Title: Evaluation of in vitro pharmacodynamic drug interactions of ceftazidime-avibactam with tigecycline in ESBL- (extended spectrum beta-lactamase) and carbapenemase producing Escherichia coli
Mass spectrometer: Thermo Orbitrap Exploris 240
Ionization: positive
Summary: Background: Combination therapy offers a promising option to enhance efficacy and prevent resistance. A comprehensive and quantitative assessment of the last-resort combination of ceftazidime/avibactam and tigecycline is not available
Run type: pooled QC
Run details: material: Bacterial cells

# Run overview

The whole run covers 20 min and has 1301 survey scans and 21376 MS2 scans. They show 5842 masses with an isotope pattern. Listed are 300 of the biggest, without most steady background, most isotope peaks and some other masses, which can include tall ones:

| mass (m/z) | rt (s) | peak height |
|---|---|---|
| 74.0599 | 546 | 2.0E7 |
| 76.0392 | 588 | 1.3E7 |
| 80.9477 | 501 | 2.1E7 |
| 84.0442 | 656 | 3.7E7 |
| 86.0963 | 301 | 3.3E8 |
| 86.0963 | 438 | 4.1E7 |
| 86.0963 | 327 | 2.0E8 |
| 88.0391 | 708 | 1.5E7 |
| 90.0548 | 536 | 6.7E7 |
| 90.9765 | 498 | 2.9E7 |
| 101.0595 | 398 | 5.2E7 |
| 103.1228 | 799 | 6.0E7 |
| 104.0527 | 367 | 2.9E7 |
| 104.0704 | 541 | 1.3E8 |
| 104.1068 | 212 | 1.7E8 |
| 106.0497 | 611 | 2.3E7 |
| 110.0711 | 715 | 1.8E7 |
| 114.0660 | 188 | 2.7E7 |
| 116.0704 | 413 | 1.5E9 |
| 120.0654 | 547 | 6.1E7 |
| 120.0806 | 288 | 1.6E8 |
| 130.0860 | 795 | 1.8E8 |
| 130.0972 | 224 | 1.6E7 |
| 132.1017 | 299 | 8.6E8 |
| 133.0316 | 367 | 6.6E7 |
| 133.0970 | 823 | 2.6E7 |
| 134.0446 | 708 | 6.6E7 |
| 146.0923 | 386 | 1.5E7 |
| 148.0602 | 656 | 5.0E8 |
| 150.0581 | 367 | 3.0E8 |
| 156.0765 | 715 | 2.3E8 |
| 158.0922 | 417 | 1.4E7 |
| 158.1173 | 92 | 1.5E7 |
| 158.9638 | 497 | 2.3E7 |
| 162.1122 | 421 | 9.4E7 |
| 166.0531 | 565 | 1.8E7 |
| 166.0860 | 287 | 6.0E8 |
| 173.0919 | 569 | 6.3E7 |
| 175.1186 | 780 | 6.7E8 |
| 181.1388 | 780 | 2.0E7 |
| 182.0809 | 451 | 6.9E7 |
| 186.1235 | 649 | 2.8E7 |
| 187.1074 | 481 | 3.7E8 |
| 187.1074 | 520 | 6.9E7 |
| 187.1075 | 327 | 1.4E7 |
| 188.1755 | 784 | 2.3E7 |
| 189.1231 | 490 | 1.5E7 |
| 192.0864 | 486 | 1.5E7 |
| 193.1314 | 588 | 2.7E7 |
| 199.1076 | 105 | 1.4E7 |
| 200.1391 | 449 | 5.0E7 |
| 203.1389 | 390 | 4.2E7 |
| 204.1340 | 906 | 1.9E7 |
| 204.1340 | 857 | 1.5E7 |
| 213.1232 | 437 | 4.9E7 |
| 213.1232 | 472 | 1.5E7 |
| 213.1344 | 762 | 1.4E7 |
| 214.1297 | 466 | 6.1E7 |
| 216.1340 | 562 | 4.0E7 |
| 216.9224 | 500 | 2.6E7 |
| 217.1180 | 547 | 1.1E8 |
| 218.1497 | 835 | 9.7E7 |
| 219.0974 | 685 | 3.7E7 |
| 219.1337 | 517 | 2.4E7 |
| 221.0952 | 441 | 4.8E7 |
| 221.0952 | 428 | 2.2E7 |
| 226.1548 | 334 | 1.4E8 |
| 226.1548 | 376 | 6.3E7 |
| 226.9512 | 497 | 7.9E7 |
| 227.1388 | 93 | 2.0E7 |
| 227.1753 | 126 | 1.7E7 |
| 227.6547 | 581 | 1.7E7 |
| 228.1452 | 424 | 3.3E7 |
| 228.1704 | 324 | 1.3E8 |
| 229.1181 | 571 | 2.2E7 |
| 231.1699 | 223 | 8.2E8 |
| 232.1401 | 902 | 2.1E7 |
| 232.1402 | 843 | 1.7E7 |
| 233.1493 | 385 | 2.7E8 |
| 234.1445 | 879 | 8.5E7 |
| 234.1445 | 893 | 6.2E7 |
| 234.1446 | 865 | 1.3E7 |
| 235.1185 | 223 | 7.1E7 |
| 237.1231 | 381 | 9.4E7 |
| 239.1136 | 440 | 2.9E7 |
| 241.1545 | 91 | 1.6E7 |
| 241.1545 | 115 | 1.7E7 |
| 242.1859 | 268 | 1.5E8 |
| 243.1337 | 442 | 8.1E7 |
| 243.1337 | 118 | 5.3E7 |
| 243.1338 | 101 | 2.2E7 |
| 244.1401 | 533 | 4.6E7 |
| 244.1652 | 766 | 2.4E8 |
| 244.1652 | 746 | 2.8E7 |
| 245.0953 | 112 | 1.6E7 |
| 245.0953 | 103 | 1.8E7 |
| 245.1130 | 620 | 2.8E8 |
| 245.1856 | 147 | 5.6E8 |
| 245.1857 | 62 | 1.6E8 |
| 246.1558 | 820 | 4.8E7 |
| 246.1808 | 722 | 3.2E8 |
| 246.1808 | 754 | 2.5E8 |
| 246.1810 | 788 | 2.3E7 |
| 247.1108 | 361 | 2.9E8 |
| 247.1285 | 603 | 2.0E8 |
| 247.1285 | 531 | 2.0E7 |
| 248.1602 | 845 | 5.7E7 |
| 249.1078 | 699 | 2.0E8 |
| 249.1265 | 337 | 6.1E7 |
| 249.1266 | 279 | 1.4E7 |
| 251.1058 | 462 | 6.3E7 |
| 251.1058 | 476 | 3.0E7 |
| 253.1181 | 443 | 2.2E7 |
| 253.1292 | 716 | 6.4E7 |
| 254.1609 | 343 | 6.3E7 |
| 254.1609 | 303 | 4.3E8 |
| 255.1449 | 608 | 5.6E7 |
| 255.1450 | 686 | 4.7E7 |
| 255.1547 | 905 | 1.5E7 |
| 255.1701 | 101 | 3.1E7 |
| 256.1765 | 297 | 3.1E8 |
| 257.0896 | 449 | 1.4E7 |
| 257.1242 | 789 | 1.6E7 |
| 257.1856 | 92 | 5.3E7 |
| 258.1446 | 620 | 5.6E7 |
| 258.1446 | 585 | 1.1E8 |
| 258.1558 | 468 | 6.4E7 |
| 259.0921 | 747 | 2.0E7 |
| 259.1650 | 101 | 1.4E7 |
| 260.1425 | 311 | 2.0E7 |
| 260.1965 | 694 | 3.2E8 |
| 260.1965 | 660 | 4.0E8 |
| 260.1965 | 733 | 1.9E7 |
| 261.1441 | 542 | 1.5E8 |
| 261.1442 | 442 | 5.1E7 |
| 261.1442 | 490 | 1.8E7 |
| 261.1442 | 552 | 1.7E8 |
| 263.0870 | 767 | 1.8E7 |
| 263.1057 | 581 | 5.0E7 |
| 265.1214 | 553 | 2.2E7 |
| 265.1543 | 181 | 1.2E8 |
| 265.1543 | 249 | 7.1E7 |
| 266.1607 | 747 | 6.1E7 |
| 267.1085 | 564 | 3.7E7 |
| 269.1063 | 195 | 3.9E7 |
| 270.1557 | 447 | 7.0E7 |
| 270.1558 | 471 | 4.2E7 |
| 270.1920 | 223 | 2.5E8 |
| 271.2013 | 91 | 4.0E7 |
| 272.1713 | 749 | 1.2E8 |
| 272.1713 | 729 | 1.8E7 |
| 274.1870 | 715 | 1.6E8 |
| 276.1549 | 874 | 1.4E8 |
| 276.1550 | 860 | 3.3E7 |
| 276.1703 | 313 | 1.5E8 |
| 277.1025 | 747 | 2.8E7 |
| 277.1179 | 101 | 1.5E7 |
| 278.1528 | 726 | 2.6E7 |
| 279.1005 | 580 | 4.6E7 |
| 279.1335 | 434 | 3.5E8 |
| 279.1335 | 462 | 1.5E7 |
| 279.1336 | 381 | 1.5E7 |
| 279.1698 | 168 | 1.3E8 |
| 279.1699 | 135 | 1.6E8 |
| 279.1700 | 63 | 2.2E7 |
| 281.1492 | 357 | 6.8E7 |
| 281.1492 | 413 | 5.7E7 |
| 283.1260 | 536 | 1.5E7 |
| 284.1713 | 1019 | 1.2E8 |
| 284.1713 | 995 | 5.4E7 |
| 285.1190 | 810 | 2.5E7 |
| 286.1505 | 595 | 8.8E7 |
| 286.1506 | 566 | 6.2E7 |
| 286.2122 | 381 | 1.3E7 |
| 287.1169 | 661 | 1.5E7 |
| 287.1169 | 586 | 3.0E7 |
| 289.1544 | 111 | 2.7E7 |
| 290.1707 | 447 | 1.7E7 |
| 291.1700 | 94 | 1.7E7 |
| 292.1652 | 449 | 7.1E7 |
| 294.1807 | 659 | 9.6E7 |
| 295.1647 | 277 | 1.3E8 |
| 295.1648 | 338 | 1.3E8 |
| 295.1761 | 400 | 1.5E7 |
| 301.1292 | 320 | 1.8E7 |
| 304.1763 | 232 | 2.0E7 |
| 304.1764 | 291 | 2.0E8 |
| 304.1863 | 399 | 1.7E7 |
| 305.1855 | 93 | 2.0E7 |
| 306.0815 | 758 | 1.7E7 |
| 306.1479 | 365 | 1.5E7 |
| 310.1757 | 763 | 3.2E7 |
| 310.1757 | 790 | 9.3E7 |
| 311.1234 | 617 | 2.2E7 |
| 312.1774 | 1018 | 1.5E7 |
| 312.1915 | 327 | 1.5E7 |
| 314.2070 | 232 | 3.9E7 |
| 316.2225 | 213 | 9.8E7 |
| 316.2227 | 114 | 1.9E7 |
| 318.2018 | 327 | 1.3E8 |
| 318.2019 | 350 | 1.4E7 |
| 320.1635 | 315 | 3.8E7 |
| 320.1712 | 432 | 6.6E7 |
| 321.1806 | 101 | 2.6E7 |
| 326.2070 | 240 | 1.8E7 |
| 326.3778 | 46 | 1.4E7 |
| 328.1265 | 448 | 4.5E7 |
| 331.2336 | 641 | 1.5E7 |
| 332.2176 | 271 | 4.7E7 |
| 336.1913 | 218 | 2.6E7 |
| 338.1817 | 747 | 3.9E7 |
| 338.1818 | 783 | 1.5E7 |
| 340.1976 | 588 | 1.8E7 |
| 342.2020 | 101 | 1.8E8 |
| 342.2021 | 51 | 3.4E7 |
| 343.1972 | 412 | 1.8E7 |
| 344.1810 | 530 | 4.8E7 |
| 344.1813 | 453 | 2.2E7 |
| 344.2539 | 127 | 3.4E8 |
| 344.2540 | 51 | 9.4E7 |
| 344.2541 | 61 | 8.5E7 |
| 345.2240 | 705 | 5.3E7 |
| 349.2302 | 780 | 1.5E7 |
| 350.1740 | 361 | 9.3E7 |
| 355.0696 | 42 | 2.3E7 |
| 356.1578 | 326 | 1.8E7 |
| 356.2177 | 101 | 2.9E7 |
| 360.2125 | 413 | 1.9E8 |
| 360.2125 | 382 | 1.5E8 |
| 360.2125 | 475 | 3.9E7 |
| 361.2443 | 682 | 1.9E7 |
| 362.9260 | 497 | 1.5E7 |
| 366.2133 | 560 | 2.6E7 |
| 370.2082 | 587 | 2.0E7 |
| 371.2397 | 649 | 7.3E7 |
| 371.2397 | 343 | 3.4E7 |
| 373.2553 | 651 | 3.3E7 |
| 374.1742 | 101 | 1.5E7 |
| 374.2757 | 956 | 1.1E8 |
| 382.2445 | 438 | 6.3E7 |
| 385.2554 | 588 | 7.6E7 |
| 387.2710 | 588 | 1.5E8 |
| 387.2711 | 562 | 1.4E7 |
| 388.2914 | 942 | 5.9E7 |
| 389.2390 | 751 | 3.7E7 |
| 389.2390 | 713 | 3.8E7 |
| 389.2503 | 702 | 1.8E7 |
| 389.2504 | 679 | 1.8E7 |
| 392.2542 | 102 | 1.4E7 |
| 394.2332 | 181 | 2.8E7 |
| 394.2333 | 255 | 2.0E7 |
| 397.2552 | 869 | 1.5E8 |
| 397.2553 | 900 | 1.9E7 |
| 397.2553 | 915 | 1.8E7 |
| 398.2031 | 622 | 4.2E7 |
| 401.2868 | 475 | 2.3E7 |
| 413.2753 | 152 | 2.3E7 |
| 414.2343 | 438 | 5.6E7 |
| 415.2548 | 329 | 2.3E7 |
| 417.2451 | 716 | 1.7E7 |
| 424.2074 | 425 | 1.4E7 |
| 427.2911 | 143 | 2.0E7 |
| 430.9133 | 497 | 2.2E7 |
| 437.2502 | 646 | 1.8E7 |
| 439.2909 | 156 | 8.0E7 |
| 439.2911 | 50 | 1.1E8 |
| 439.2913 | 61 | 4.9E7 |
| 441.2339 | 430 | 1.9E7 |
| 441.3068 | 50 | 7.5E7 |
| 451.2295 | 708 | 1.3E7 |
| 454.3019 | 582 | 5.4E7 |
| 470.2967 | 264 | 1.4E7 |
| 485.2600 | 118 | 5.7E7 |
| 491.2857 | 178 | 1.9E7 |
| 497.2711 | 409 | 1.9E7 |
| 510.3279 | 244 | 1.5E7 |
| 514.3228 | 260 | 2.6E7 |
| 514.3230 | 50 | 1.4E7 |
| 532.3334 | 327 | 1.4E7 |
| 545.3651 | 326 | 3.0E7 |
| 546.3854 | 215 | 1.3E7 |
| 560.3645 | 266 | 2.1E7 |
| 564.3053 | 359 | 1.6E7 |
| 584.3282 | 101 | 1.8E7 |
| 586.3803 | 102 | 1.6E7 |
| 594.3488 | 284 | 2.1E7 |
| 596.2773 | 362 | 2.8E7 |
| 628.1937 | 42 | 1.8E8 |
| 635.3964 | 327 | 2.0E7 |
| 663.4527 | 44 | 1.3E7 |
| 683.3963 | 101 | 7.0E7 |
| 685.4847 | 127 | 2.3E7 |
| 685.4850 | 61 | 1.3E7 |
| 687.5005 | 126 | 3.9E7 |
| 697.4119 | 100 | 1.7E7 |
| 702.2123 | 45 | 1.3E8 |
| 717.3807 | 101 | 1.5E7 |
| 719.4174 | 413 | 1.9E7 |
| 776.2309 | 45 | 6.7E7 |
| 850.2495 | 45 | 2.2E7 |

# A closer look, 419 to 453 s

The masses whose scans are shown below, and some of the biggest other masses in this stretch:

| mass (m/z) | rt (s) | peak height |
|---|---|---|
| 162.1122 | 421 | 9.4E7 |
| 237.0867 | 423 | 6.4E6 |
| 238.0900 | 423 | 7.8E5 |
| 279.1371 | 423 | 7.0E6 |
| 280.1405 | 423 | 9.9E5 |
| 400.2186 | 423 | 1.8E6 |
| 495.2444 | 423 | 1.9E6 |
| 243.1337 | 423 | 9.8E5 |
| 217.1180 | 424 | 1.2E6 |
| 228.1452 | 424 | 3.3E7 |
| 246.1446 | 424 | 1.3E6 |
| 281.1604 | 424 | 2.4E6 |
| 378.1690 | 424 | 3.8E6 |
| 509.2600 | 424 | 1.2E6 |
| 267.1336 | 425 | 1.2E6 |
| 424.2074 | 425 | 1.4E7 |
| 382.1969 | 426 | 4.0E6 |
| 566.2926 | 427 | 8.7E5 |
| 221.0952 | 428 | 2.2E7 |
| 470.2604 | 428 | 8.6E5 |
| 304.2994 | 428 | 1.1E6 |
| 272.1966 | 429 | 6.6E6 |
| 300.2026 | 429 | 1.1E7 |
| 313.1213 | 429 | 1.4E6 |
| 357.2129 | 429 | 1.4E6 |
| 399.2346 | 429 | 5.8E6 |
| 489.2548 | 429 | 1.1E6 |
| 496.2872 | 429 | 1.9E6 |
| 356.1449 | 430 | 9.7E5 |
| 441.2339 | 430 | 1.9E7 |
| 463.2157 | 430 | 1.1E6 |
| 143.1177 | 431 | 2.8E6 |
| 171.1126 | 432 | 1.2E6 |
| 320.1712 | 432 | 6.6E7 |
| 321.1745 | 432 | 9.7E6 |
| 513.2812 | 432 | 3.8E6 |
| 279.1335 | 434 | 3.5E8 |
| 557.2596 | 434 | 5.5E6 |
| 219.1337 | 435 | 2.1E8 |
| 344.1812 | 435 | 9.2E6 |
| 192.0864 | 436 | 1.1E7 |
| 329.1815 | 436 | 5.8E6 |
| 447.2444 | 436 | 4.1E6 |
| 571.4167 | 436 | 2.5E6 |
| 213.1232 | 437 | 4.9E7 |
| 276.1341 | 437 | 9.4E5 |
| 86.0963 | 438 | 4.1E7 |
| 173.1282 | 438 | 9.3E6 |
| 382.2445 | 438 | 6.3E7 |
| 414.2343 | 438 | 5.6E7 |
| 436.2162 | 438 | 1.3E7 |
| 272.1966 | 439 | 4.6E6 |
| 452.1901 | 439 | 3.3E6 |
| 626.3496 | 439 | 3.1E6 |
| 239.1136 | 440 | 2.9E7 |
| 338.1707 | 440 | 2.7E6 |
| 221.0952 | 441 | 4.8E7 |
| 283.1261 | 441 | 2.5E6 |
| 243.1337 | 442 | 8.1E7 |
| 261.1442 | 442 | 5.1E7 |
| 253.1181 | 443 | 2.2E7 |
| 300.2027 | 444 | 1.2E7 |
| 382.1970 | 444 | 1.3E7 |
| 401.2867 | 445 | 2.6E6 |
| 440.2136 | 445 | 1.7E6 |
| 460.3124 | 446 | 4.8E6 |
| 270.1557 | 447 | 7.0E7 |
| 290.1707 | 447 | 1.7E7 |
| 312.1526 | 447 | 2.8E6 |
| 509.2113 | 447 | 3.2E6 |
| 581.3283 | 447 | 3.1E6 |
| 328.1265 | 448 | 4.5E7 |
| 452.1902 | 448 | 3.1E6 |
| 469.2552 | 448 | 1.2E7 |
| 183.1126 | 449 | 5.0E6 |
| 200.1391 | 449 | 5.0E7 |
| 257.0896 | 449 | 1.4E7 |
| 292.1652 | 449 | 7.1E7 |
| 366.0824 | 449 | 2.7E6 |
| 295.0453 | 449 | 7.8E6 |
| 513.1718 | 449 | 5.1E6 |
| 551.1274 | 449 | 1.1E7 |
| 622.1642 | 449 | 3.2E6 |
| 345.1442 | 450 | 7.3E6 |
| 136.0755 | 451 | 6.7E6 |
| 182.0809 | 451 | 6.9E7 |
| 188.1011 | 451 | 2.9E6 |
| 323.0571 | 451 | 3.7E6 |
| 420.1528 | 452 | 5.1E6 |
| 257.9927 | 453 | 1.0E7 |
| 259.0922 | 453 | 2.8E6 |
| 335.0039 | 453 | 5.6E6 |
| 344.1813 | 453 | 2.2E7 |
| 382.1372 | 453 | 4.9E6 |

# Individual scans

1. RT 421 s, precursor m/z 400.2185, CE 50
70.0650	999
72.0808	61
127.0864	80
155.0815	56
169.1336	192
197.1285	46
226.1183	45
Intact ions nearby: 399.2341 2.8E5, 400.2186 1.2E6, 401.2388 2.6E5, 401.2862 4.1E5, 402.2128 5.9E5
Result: Ion C17H30N5O6+, likely [M+H]+ of C17H29N5O6; structure open. Likely class: Polypeptides.
Candidates for C17H29N5O6 [M+H]+, with the chance of each: 0.15 CC(N)C(=O)NCC(=O)N1CCCC1C(=O)NC(C(=O)NCC(=O)O)C(C)C (in silico); 0.03 CC(NC(=O)CN)C(=O)N1CCCC1C(=O)NC(C(=O)NCC(=O)O)C(C)C (in silico); 0.82 something else
Peaks: m/z 70.0650 C4H8N+; m/z 72.0808 C4H10N+; m/z 127.0864 C6H11N2O+; m/z 155.0815 C7H11N2O2+; m/z 169.1336 C9H17N2O+; m/z 197.1285 C10H17N2O2+; m/z 226.1183 C10H16N3O3+ loss of C7H14N2O3

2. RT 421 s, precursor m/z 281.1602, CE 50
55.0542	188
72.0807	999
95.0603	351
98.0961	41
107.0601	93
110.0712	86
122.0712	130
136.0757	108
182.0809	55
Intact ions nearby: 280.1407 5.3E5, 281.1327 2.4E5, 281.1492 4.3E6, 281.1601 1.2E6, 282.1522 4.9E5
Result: The ion is C13H21N4O3+. Another ion of the same compound would help confirm this.
Peaks: m/z 55.0542 C4H7+; m/z 72.0807 C4H10N+; m/z 95.0603 C5H7N2+ loss of C8H14N2O3; m/z 98.0961 C6H12N+ loss of C7H9N3O3; m/z 107.0601 C6H7N2+ loss of C7H14N2O3; m/z 110.0712 C5H8N3+ loss of C8H13NO3; m/z 122.0712 C6H8N3+ loss of C7H13NO3; m/z 136.0757 C8H10NO+ loss of C5H11N3O2; m/z 182.0809 C9H12NO3+ loss of C4H9N3

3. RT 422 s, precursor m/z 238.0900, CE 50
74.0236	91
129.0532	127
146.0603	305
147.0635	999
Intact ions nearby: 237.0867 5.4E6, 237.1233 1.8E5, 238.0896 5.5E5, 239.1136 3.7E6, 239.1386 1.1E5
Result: The ion is C11H13N2O4+. What was isolated is the M+1 isotope of that ion.

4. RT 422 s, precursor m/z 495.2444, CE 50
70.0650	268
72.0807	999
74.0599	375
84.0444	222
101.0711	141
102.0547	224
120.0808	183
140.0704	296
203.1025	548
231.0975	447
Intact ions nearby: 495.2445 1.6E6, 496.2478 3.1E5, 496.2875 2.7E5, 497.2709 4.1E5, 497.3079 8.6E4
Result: The ion is C23H35N4O8+. Likely class: Carboxylic acids and derivatives.
Peaks: m/z 70.0650 C4H8N+; m/z 72.0807 C4H10N+; m/z 74.0599 C3H8NO+; m/z 84.0444 C4H6NO+; m/z 101.0711 C4H9N2O+; m/z 102.0547 C4H8NO2+; m/z 120.0808 C8H10N+; m/z 140.0704 C7H10NO2+; m/z 203.1025 C8H15N2O4+; m/z 231.0975 C9H15N2O5+

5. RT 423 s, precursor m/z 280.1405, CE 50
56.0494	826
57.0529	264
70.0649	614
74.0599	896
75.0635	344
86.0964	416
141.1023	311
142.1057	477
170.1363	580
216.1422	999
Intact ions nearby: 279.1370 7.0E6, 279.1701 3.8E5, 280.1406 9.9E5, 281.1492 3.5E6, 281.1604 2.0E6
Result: Ion C11H23N2O4S+, likely [M+H]+ of C11H22N2O4S; structure open. Likely class: Carboxylic acids and derivatives. What was isolated is the M+1 isotope of that ion.

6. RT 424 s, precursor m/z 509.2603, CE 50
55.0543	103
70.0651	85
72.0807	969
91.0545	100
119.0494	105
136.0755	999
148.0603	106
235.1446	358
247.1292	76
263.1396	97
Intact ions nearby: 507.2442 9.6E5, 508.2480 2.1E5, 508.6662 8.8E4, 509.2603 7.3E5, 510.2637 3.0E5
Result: Ion C24H37N4O8+, likely [M+H]+ of C24H36N4O8; structure open. Likely class: Polypeptides.
Candidates for C24H36N4O8 [M+H]+, with the chance of each: 0.08 CC(C)C(NC(=O)C(N)Cc1ccc(O)cc1)C(=O)NC(C(=O)NC(CCC(=O)O)C(=O)O)C(C)C (in silico); 0.04 CC(C)C(N)C(=O)NC(Cc1ccc(O)cc1)C(=O)NC(C(=O)NC(CCC(=O)O)C(=O)O)C(C)C (in silico); 0.88 something else
Peaks: m/z 55.0543 C4H7+; m/z 70.0651 C4H8N+; m/z 72.0807 C4H10N+; m/z 91.0545 C7H7+; m/z 119.0494 C8H7O+; m/z 136.0755 C8H10NO+; m/z 148.0603 C5H10NO4+; m/z 235.1446 C13H19N2O2+; m/z 247.1292 C10H19N2O5+; m/z 263.1396 C14H19N2O3+

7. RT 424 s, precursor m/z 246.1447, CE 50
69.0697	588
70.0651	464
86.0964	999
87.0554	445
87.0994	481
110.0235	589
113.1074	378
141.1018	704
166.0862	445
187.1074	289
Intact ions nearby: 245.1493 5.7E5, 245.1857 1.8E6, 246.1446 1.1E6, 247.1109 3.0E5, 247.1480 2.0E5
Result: Ion C10H20N3O4+, likely [M+H]+ of C10H19N3O4; structure open. Likely class: Carboxylic acids and derivatives.
Peaks: m/z 69.0697 C5H9+ loss of C5H11N3O4; m/z 70.0651 C4H8N+ loss of C6H12N2O4; m/z 86.0964 C5H12N+ loss of C5H8N2O4; m/z 87.0554 C3H7N2O+ loss of C7H13NO3; m/z 110.0235 C5H4NO2+; m/z 113.1074 C6H13N2+ loss of C4H7NO4; m/z 141.1018 C7H13N2O+ loss of C3H7NO3; m/z 166.0862 C9H12NO2+; m/z 187.1074 C8H15N2O3+ loss of C2H5NO

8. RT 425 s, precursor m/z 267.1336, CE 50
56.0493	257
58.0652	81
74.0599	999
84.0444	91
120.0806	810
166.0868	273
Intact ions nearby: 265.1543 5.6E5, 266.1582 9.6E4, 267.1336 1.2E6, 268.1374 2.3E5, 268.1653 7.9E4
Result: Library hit: H-Thr-Phe-OH; C13H18N2O4; [M+H]+; CC(O)C(N)C(=O)NC(Cc1ccccc1)C(=O)O. Belongs to Organic acids and derivatives > Carboxylic acids and derivatives.
Peaks: m/z 56.0493 C3H6N+; m/z 58.0652 C3H8N+; m/z 74.0599 C3H8NO+ loss of C10H11NO3; m/z 84.0444 C4H6NO+ loss of C9H13NO3; m/z 120.0806 C8H10N+ phenylalanine immonium; m/z 166.0868 C9H12NO2+ (piece *NC(Cc1ccccc1)C(=O)O)

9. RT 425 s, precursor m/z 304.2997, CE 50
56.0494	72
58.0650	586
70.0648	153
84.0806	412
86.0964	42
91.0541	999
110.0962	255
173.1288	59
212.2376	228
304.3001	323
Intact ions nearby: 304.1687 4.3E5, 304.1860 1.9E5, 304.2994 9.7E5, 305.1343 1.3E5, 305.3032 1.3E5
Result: The ion is C21H38N+. Likely class: Benzene and substituted derivatives.
Peaks: m/z 56.0494 C3H6N+; m/z 58.0650 C3H8N+; m/z 70.0648 C4H8N+; m/z 84.0806 C5H10N+; m/z 86.0964 C5H12N+; m/z 91.0541 C7H7+; m/z 110.0962 C7H12N+ loss of C14H26; m/z 212.2376 C14H30N+ loss of C7H8; m/z 304.3001 C21H38N+ precursor

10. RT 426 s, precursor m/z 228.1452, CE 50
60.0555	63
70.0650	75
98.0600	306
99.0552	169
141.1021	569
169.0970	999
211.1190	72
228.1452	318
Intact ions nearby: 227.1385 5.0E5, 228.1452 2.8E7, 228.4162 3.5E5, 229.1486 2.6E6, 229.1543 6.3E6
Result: Ion C9H18N5O2+, likely [M+H]+ of C9H17N5O2; structure open. Likely class: Carboxylic acids and derivatives.
Candidates for C9H17N5O2 [M+H]+, with the chance of each: 0.15 CC1NC(=O)C(CCCNC(=N)N)NC1=O (in silico); 0.85 something else
Peaks: m/z 70.0650 C4H8N+ loss of C5H10N4O2; m/z 98.0600 C5H8NO+ loss of C4H10N4O; m/z 99.0552 C4H7N2O+ loss of C5H11N3O; m/z 141.1021 C7H13N2O+ loss of C2H5N3O; m/z 169.0970 C8H13N2O2+ loss of CH5N3; m/z 211.1190 C9H15N4O2+ loss of NH3; m/z 228.1452 C9H18N5O2+ precursor

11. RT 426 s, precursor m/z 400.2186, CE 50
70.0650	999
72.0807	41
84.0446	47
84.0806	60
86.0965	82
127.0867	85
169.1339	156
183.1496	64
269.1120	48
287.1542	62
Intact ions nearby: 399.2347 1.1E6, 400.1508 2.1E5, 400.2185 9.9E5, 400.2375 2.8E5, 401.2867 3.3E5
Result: Ion C17H30N5O6+, likely [M+H]+ of C17H29N5O6; structure open. Likely class: Polypeptides.
Candidates for C17H29N5O6 [M+H]+, with the chance of each: 0.15 CC(N)C(=O)NCC(=O)N1CCCC1C(=O)NC(C(=O)NCC(=O)O)C(C)C (in silico); 0.03 CC(NC(=O)CN)C(=O)N1CCCC1C(=O)NC(C(=O)NCC(=O)O)C(C)C (in silico); 0.82 something else
Peaks: m/z 70.0650 C4H8N+; m/z 72.0807 C4H10N+; m/z 84.0446 C4H6NO+; m/z 84.0806 C5H10N+; m/z 86.0965 C5H12N+; m/z 127.0867 C6H11N2O+; m/z 169.1339 C9H17N2O+; m/z 183.1496 C10H19N2O+

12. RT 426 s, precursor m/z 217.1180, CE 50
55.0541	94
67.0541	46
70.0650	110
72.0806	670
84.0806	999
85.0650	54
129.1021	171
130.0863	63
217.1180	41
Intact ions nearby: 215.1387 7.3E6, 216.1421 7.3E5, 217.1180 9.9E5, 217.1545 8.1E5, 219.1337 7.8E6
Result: Ion C9H17N2O4+, likely [M+H]+ of C9H16N2O4; structure open. Likely class: Carboxylic acids and derivatives.
Candidates for C9H16N2O4 [M+H]+, with the chance of each: 0.05 2,5-Bis(acetylamino)pentanoic acid, CC(=O)NCCCC(NC(C)=O)C(=O)O; 0.04 6-acetamido-2-formamidohexanoic acid, CC(=O)NCCCCC(NC=O)C(=O)O; 0.03 6-amino-2-(2-oxopropanoylamino)hexanoic acid, CC(=O)C(=O)NC(CCCCN)C(=O)O (in silico); 0.03 2-acetamido-6-formamidohexanoic acid, CC(=O)NC(CCCCNC=O)C(=O)O (in silico); 0.85 something else
Peaks: m/z 55.0541 C4H7+ loss of C5H10N2O4; m/z 67.0541 C5H7+ loss of C4H10N2O4; m/z 70.0650 C4H8N+ loss of C5H9NO4; m/z 72.0806 C4H10N+ loss of C5H7NO4; m/z 84.0806 C5H10N+ loss of C4H7NO4; m/z 85.0650 C5H9O+ loss of C4H8N2O3; m/z 129.1021 C6H13N2O+ loss of C3H4O3; m/z 130.0863 C6H12NO2+ loss of C3H5NO2; m/z 217.1180 C9H17N2O4+ precursor

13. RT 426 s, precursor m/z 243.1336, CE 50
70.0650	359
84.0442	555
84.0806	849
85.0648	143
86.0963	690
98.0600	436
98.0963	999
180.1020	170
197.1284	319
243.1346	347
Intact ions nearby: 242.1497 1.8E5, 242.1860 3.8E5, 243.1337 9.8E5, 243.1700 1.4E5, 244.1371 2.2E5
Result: The ion is C11H19N2O4+.
Peaks: m/z 70.0650 C4H8N+ loss of C7H11NO4; m/z 84.0442 C4H6NO+ loss of C7H13NO3; m/z 84.0806 C5H10N+ loss of C6H9NO4; m/z 85.0648 C5H9O+ loss of C6H10N2O3; m/z 86.0963 C5H12N+ loss of C6H7NO4; m/z 98.0600 C5H8NO+ loss of C6H11NO3; m/z 98.0963 C6H12N+ loss of C5H7NO4; m/z 180.1020 C10H14NO2+ loss of CH5NO2; m/z 197.1284 C10H17N2O2+ loss of CH2O2; m/z 243.1346 C11H19N2O4+ precursor

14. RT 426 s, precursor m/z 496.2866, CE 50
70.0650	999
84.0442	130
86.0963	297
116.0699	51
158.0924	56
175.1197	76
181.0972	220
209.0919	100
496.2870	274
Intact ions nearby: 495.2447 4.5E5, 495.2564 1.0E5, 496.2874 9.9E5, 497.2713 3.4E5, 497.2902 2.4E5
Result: The ion is C22H38N7O6+. Likely class: Polypeptides.
Peaks: m/z 70.0650 C4H8N+; m/z 84.0442 C4H6NO+; m/z 86.0963 C5H12N+; m/z 116.0699 C5H10NO2+; m/z 158.0924 C6H12N3O2+; m/z 175.1197 C6H15N4O2+; m/z 181.0972 C9H13N2O2+; m/z 209.0919 C10H13N2O3+; m/z 496.2870 C22H38N7O6+ precursor

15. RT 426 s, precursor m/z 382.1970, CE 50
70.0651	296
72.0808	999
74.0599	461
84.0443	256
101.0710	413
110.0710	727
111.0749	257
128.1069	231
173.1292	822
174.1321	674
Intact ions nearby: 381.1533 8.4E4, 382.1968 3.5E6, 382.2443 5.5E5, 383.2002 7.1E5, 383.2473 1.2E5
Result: Ion C18H28N3O6+, likely [M+H]+ of C18H27N3O6; structure open.
Candidates for C18H27N3O6 [M+H]+, with the chance of each: 0.45 Thr-Val-Tyr, CC(C)C(NC(=O)C(N)C(C)O)C(=O)NC(Cc1ccc(O)cc1)C(=O)O; 0.03 Val-Thr-Tyr, CC(C)C(N)C(=O)NC(C(=O)NC(Cc1ccc(O)cc1)C(=O)O)C(C)O; 0.52 something else
Peaks: m/z 70.0651 C4H8N+; m/z 72.0808 C4H10N+; m/z 74.0599 C3H8NO+; m/z 84.0443 C4H6NO+; m/z 101.0710 C4H9N2O+; m/z 110.0710 C5H8N3+; m/z 128.1069 C7H14NO+; m/z 173.1292 C8H17N2O2+

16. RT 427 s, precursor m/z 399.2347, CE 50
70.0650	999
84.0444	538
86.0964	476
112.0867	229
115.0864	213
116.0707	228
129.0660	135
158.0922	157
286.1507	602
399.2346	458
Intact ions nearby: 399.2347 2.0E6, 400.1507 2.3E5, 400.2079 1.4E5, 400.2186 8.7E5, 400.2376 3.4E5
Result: Tentative: Pyroglutamylisoleucylarginine (C17H30N6O5, [M+H]+), CCC(C)C(NC(=O)C1CCC(=O)N1)C(=O)NC(CCCN=C(N)N)C(=O)O, or a close isomer. Belongs to Polypeptides.
Peaks: m/z 70.0650 C4H8N+; m/z 84.0444 C4H6NO+; m/z 86.0964 C5H12N+; m/z 112.0867 C5H10N3+; m/z 115.0864 C5H11N2O+; m/z 116.0707 C5H10NO2+; m/z 129.0660 C5H9N2O2+; m/z 158.0922 C6H12N3O2+; m/z 399.2346 C17H31N6O5+ precursor

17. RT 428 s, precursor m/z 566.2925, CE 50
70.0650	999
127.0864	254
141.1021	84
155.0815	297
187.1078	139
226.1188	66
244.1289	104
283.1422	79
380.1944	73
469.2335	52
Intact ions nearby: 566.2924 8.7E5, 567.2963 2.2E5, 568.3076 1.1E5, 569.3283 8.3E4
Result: Ion C25H40N7O8+, likely [M+H]+ of C25H39N7O8; structure open. Likely class: Polypeptides.
Peaks: m/z 70.0650 C4H8N+; m/z 127.0864 C6H11N2O+; m/z 141.1021 C7H13N2O+; m/z 155.0815 C7H11N2O2+; m/z 187.1078 C8H15N2O3+; m/z 226.1188 C10H16N3O3+; m/z 244.1289 C10H18N3O4+

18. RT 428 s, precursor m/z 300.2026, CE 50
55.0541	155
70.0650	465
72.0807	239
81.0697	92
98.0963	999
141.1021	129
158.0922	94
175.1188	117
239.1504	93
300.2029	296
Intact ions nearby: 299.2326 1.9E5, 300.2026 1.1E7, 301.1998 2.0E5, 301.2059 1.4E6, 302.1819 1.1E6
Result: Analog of isoleucylarginine (CCC(C)C(N)C(=O)NC(CCCN=C(N)N)C(=O)O); mass difference +12.0000, +C. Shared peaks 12, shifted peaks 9. Likely C13H25N5O3, observed as [M+H]+. The formula is firmer than the structure.
Peaks: m/z 70.0650 C4H8N+; m/z 72.0807 C4H10N+; m/z 81.0697 C6H9+; m/z 98.0963 C6H12N+; m/z 141.1021 C7H13N2O+ loss of C6H13N3O2; m/z 158.0922 C6H12N3O2+ loss of C7H14N2O; m/z 175.1188 C6H15N4O2+ loss of C7H11NO; m/z 300.2029 C13H26N5O3+ precursor

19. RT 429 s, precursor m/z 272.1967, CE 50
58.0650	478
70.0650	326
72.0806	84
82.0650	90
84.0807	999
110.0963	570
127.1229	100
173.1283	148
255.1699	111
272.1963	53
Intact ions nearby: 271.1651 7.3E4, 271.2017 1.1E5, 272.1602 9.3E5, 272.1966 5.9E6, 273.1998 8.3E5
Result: Ion C13H26N3O3+, likely [M+H]+ of C13H25N3O3; structure open. Likely class: Carboxylic acids and derivatives.
Peaks: m/z 58.0650 C3H8N+; m/z 70.0650 C4H8N+; m/z 72.0806 C4H10N+; m/z 82.0650 C5H8N+ loss of C8H18N2O3; m/z 84.0807 C5H10N+ loss of C8H16N2O3; m/z 110.0963 C7H12N+ loss of C6H14N2O3; m/z 127.1229 C7H15N2+ loss of C6H11NO3; m/z 173.1283 C8H17N2O2+ loss of C5H9NO; m/z 255.1699 C13H23N2O3+ loss of NH3; m/z 272.1963 C13H26N3O3+ precursor

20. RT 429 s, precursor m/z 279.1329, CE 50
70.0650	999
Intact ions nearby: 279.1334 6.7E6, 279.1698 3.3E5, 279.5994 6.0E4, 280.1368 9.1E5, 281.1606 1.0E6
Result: Ion formula probably C14H19N2O4+. Likely class: Carboxylic acids and derivatives.
Candidates for C14H18N2O4 [M+H]+, with the chance of each: 0.44 prolyltyrosine, O=C(O)C(Cc1ccc(O)cc1)NC(=O)C1CCCN1; 0.56 something else
Peaks: m/z 70.0650 C4H8N+

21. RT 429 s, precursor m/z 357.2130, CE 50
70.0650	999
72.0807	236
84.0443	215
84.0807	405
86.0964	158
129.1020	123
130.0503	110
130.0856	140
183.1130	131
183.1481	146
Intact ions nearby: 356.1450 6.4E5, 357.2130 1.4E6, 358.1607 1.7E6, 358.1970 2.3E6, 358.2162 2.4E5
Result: Ion C16H29N4O5+, likely [M+H]+ of C16H28N4O5; structure open.
Candidates for C16H28N4O5 [M+H]+, with the chance of each: 0.19 PyroGlu-Val-Lys, CC(C)C(NC(=O)C1CCC(=O)N1)C(=O)NC(CCCCN)C(=O)O; 0.81 something else
Peaks: m/z 70.0650 C4H8N+; m/z 72.0807 C4H10N+; m/z 84.0443 C4H6NO+; m/z 84.0807 C5H10N+; m/z 86.0964 C5H12N+; m/z 129.1020 C6H13N2O+; m/z 130.0503 C5H8NO3+; m/z 130.0856 C6H12NO2+; m/z 183.1130 C9H15N2O2+ loss of C7H14N2O3; m/z 183.1481 C10H19N2O+ loss of C6H10N2O4

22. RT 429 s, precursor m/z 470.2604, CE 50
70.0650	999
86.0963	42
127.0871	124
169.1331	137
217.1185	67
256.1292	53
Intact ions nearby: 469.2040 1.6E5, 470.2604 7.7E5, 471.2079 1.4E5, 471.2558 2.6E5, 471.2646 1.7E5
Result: The ion is C21H36N5O7+. Likely class: Polypeptides.
Peaks: m/z 70.0650 C4H8N+; m/z 86.0963 C5H12N+; m/z 127.0871 C6H11N2O+; m/z 169.1331 C9H17N2O+; m/z 217.1185 C9H17N2O4+; m/z 256.1292 C11H18N3O4+

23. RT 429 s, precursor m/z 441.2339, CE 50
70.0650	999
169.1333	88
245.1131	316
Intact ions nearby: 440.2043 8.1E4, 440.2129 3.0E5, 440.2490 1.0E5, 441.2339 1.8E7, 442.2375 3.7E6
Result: Ion C20H33N4O7+, likely [M+H]+ of C20H32N4O7; structure open. Likely class: Polypeptides.
Candidates for C20H32N4O7 [M+H]+, with the chance of each: 0.16 CC(C)C(NC(=O)C1CCCN1)C(=O)N1CCCC1C(=O)NC(CCC(=O)O)C(=O)O (in silico); 0.03 CC(C)C(N)C(=O)N1CCCC1C(=O)N1CCCC1C(=O)NC(CCC(=O)O)C(=O)O (in silico); 0.81 something else
Peaks: m/z 70.0650 C4H8N+; m/z 169.1333 C9H17N2O+; m/z 245.1131 C10H17N2O5+ loss of C10H16N2O2

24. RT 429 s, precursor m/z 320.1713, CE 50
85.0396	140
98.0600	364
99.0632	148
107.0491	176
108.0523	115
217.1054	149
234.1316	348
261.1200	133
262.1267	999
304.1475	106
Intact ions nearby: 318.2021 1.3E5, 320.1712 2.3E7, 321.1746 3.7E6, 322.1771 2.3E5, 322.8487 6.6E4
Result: The ion is C15H22N5O3+. This scan alone may not settle the call. Some main peaks are unassigned, so the spectrum may be mixed.

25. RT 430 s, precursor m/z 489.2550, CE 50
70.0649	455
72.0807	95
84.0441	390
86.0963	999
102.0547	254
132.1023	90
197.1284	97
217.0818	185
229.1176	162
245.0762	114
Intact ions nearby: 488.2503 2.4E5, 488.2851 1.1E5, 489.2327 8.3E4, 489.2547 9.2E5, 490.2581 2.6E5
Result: Ion C21H37N4O9+, likely [M+H]+ of C21H36N4O9; structure open.
Peaks: m/z 70.0649 C4H8N+; m/z 72.0807 C4H10N+; m/z 84.0441 C4H6NO+; m/z 86.0963 C5H12N+; m/z 102.0547 C4H8NO2+; m/z 132.1023 C6H14NO2+; m/z 197.1284 C10H17N2O2+; m/z 217.0818 C8H13N2O5+; m/z 229.1176 C10H17N2O4+; m/z 245.0762 C9H13N2O6+

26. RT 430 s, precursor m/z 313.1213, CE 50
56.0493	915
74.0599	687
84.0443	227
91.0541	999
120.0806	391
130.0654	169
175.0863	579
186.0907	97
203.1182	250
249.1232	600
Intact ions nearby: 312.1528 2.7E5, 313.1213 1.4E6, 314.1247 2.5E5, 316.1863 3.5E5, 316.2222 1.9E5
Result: Ion C14H21N2O4S+, likely [M+H]+ of C14H20N2O4S; structure open. Likely class: Carboxylic acids and derivatives.
Candidates for C14H20N2O4S [M+H]+, with the chance of each: 0.19 CS(=O)CCC(N)C(=O)NC(Cc1ccccc1)C(=O)O (in silico); 0.81 something else
Peaks: m/z 56.0493 C3H6N+; m/z 74.0599 C3H8NO+; m/z 84.0443 C4H6NO+; m/z 91.0541 C7H7+; m/z 120.0806 C8H10N+ loss of C6H11NO4S; m/z 130.0654 C9H8N+ loss of C5H13NO4S; m/z 175.0863 C10H11N2O+ loss of C4H10O3S; m/z 186.0907 C12H12NO+; m/z 203.1182 C12H15N2O+ loss of C2H6O3S; m/z 249.1232 C13H17N2O3+ loss of CH4OS

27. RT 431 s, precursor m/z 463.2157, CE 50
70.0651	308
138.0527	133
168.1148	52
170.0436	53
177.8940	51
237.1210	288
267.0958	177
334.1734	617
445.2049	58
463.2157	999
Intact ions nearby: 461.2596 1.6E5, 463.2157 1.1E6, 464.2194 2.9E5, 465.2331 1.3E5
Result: Comes out with scan 23, and together they fit one molecule, C20H32N4O7, as [M+H]+ there and [M+Na]+ here. That would make the ion C20H32N4NaO7+.
Candidates for C20H32N4O7 [M+Na]+, with the chance of each: 0.05 CC(C)C(NC(=O)C1CCCN1)C(=O)N1CCCC1C(=O)NC(CCC(=O)O)C(=O)O (in silico); 0.04 CC(C)C(N)C(=O)N1CCCC1C(=O)N1CCCC1C(=O)NC(CCC(=O)O)C(=O)O (in silico); 0.03 CC(C)C(NC(=O)C1CCCN1C(=O)C(N)CCC(=O)O)C(=O)N1CCCC1C(=O)O (in silico); 0.88 something else
Peaks: m/z 70.0651 C4H8N+; m/z 138.0527 C5H9NNaO2+; m/z 237.1210 C10H18N2NaO3+; m/z 267.0958 C10H16N2NaO5+ loss of C10H16N2O2; m/z 334.1734 C15H25N3NaO4+ loss of C5H7NO3; m/z 445.2049 C20H30N4NaO6+ loss of H2O; m/z 463.2157 C20H32N4NaO7+ precursor

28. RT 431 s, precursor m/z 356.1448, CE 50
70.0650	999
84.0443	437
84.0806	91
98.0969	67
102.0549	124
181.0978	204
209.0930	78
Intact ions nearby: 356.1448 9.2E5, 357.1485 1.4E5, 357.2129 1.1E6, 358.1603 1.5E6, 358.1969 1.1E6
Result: The ion is C15H22N3O7+.
Candidates, with the chance of each: 0.07 Glu-Pro-Glu, NC(CCC(=O)O)C(=O)N1CCCC1C(=O)NC(CCC(=O)O)C(=O)O as [M+H-H2O]+; 0.05 Glu-Glu-Pro, NC(CCC(=O)O)C(=O)NC(CCC(=O)O)C(=O)N1CCCC1C(=O)O as [M+H-H2O]+; 0.04 O=C(O)CCC(NC(=O)C1CCCN1C(=O)C1CCC(=O)N1)C(=O)O as [M+H]+ (in silico); 0.84 something else
Peaks: m/z 70.0650 C4H8N+; m/z 84.0443 C4H6NO+; m/z 84.0806 C5H10N+; m/z 98.0969 C6H12N+; m/z 102.0549 C4H8NO2+; m/z 181.0978 C9H13N2O2+ loss of C6H9NO5

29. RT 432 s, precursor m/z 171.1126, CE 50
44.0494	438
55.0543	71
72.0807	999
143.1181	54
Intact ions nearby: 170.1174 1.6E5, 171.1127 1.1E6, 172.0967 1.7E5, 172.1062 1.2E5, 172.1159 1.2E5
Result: The ion is C8H15N2O2+.
Peaks: m/z 44.0494 C2H6N+ loss of C6H9NO2; m/z 55.0543 C4H7+ loss of C4H8N2O2; m/z 72.0807 C4H10N+ loss of C4H5NO2; m/z 143.1181 C7H15N2O+ loss of CO

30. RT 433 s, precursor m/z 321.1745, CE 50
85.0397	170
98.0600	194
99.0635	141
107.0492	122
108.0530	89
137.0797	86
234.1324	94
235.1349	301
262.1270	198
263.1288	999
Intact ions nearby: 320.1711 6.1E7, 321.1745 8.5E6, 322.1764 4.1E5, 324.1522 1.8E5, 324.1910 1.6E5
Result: The ion is C15H22N5O3+. What was isolated is the M+1 isotope of that ion.

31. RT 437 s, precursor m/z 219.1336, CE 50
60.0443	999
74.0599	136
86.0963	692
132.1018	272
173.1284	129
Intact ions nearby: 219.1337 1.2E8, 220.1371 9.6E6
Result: Ion C9H19N2O4+, likely [M+H]+ of C9H18N2O4; structure open. Likely class: Carboxylic acids and derivatives.
Peaks: m/z 60.0443 C2H6NO+ loss of C7H13NO3; m/z 74.0599 C3H8NO+ loss of C6H11NO3; m/z 86.0963 C5H12N+ loss of C4H7NO4; m/z 132.1018 C6H14NO2+ loss of C3H5NO2; m/z 173.1284 C8H17N2O2+ loss of CH2O2

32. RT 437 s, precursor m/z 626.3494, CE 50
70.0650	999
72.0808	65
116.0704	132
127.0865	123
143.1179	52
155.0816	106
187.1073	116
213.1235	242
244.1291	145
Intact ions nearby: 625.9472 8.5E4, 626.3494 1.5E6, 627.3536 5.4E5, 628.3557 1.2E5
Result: By mass alone: 155.0816 C7H11N2O2+, 143.1179 C7H15N2O+, 127.0865 C6H11N2O+, 116.0704 C5H10NO2+, 72.0808 C4H10N+, 70.0650 C4H8N+. Ranked ion formulas (unconfirmed): C28H48N7O9+, score 0.08. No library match.

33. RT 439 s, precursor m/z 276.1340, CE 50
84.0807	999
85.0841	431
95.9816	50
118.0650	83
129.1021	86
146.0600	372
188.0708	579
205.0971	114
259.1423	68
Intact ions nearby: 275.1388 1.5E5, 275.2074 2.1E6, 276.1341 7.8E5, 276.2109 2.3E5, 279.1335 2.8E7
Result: Tentatively Alanyl-tryptophan, CC(N)C(=O)NC(Cc1c[nH]c2ccccc12)C(=O)O or a related isomer (C14H17N3O3, [M+H]+). Likely class: Carboxylic acids and derivatives.
Peaks: m/z 84.0807 C5H10N+ loss of C9H8N2O3; m/z 118.0650 C8H8N+ loss of C6H10N2O3; m/z 129.1021 C6H13N2O+ loss of C8H5NO2; m/z 146.0600 C9H8NO+ loss of C5H10N2O2; m/z 188.0708 C11H10NO2+ loss of C3H8N2O; m/z 205.0971 C11H13N2O2+ loss of C3H5NO

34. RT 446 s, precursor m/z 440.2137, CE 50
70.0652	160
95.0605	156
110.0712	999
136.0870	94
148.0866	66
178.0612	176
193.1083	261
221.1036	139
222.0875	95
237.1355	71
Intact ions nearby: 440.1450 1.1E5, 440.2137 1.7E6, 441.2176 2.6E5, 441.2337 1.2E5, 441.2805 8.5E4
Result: Ion formula probably C19H30N5O7+.
Peaks: m/z 70.0652 C4H8N+; m/z 95.0605 C5H7N2+; m/z 110.0712 C5H8N3+; m/z 136.0870 C7H10N3+; m/z 148.0866 C8H10N3+; m/z 178.0612 C8H8N3O2+; m/z 193.1083 C9H13N4O+; m/z 221.1036 C10H13N4O2+; m/z 222.0875 C10H12N3O3+

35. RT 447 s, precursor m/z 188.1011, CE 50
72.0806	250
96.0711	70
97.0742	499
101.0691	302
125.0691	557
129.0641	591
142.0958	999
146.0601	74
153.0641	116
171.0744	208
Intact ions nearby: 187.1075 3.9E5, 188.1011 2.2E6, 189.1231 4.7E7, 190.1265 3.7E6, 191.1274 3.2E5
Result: Neutral losses: NH3 to 171.0744, H2O + NH3 to 153.0641, CH2O2 to 142.0958. By mass alone: 72.0806 C4H10N+. No formula scored well. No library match.

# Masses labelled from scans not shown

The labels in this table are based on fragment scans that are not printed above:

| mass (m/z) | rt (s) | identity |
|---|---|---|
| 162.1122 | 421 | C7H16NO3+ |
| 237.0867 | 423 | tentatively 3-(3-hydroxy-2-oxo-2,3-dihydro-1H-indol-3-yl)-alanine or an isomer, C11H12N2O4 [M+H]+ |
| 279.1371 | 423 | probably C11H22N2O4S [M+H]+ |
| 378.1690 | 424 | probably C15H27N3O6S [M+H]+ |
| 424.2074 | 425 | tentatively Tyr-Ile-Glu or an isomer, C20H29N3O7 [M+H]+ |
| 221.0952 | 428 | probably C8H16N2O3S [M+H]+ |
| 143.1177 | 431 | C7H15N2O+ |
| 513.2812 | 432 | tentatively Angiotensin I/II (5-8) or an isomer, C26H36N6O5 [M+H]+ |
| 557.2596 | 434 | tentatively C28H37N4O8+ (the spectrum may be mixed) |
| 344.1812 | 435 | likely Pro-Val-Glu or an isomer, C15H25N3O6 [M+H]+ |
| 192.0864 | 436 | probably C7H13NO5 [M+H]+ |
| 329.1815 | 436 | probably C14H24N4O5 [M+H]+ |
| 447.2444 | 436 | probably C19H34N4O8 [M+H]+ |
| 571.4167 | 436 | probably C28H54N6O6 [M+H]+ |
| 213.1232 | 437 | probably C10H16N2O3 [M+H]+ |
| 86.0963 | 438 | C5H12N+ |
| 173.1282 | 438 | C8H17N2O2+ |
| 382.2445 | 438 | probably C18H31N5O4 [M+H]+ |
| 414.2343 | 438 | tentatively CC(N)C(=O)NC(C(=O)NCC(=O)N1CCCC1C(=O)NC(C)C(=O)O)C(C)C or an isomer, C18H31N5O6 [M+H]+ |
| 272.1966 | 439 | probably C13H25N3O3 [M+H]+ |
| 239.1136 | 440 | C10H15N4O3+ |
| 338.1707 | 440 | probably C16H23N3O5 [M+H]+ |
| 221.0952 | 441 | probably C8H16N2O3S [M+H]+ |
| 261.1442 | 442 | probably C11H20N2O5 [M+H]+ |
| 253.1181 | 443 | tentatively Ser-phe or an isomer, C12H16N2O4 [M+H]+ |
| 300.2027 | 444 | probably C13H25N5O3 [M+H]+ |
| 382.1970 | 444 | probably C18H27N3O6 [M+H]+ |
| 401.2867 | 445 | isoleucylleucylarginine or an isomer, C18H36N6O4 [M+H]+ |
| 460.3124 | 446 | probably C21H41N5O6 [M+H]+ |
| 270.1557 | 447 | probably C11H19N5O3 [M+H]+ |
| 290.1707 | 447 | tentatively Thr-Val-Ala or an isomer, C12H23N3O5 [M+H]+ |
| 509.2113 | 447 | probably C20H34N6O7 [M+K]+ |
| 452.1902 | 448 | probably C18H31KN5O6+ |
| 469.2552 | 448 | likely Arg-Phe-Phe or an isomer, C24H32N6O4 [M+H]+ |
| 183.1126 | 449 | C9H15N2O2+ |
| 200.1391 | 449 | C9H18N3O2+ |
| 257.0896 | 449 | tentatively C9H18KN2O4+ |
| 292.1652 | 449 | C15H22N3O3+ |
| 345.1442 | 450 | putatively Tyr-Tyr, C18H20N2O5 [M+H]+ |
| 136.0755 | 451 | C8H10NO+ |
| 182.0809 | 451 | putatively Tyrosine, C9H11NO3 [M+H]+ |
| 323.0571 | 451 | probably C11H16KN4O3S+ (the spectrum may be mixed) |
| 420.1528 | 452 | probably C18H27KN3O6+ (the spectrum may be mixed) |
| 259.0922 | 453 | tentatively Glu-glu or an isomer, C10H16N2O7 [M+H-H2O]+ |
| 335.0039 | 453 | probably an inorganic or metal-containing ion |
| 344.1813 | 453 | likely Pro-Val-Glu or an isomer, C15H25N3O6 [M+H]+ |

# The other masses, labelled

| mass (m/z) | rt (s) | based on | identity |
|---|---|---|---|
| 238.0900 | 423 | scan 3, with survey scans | probably an isotope peak of 237.0867 |
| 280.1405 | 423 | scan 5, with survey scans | probably an isotope peak of 279.1371 |
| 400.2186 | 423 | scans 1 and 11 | probably C17H29N5O6 [M+H]+ |
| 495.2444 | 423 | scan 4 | C23H35N4O8+ |
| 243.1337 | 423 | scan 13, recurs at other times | C11H19N2O4+ (perhaps background, or a peak's tail) |
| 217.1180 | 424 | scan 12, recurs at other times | probably C9H16N2O4 [M+H]+ (perhaps background, or a peak's tail) |
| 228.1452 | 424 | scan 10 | probably C9H17N5O2 [M+H]+ |
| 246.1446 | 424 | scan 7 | probably C10H19N3O4 [M+H]+ |
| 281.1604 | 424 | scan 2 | probably C13H21N4O3+ |
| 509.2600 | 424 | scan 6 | probably C24H36N4O8 [M+H]+ |
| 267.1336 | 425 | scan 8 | putatively H-Thr-Phe-OH, C13H18N2O4 [M+H]+ |
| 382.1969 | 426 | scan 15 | probably C18H27N3O6 [M+H]+ |
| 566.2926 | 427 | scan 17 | probably C25H39N7O8 [M+H]+ |
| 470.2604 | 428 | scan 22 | C21H36N5O7+ |
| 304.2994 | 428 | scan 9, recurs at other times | C21H38N+ (perhaps background, or a peak's tail) |
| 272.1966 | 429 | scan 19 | probably C13H25N3O3 [M+H]+ |
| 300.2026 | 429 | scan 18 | probably C13H25N5O3 [M+H]+ |
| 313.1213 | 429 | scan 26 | probably C14H20N2O4S [M+H]+ |
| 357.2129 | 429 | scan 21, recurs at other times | probably C16H28N4O5 [M+H]+ (perhaps background, or a peak's tail) |
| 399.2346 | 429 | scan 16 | tentatively Pyroglutamylisoleucylarginine or an isomer, C17H30N6O5 [M+H]+ |
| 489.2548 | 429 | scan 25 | probably C21H36N4O9 [M+H]+ |
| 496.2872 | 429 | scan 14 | C22H38N7O6+ |
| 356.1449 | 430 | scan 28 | C15H22N3O7+ |
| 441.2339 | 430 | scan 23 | probably C20H32N4O7 [M+H]+ |
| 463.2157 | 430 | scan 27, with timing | probably [M+Na]+ of the molecule that gives 441.2339 (C20H32N4O7) |
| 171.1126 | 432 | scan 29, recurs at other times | C8H15N2O2+ (perhaps background, or a peak's tail) |
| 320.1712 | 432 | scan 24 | probably C15H22N5O3+ (the spectrum may be mixed) |
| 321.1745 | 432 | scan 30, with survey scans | probably an isotope peak of 320.1712 |
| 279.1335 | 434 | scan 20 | tentatively C14H19N2O4+ |
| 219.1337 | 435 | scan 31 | probably C9H18N2O4 [M+H]+ |
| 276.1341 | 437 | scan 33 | tentatively Alanyl-tryptophan or an isomer, C14H17N3O3 [M+H]+ |
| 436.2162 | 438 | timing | probably [M+Na]+ of the molecule that gives 414.2343 (C18H31N5O6) |
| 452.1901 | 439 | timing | probably [M+K]+ of the molecule that gives 414.2343 (C18H31N5O6) |
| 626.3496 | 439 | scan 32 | no label |
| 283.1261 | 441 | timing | probably [M+Na]+ of the molecule that gives 261.1442 (C11H20N2O5) |
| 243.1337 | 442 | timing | probably [M+H-H2O]+ of the molecule that gives 261.1442 (C11H20N2O5) |
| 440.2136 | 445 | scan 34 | tentatively C19H30N5O7+ |
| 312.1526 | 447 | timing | probably [M+Na]+ of the molecule that gives 290.1707 (tentatively Thr-Val-Ala or an isomer) |
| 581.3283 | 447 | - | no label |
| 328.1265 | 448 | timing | probably [M+K]+ of the molecule that gives 290.1707 (tentatively Thr-Val-Ala or an isomer) |
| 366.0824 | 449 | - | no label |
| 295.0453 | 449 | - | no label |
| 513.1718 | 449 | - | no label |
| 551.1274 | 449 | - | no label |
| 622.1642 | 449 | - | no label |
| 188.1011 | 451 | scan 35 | no label |
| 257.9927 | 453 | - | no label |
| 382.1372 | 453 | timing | probably [M+K]+ of the molecule that gives 344.1813 (likely Pro-Val-Glu or an isomer) |

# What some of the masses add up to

- At 430 s, 2 masses probably come from one molecule, C20H32N4O7: 441.2339 [M+H]+ and 463.2157 [M+Na]+.
- At 438 s, 3 masses probably come from one molecule, tentatively CC(N)C(=O)NC(C(=O)NCC(=O)N1CCCC1C(=O)NC(C)C(=O)O)C(C)C or an isomer (C18H31N5O6): 414.2343 [M+H]+, 436.2162 [M+Na]+ and 452.1901 [M+K]+.
- At 442 s, 3 masses probably come from one molecule, C11H20N2O5: 261.1442 [M+H]+, 283.1261 [M+Na]+ and 243.1337 [M+H-H2O]+.
- At 447 s, 3 masses probably come from one molecule, tentatively Thr-Val-Ala or an isomer (C12H23N3O5): 290.1707 [M+H]+, 312.1526 [M+Na]+ and 328.1265 [M+K]+.
- At 453 s, 2 masses probably come from one molecule, likely Pro-Val-Glu or an isomer (C15H25N3O6): 344.1813 [M+H]+ and 382.1372 [M+K]+.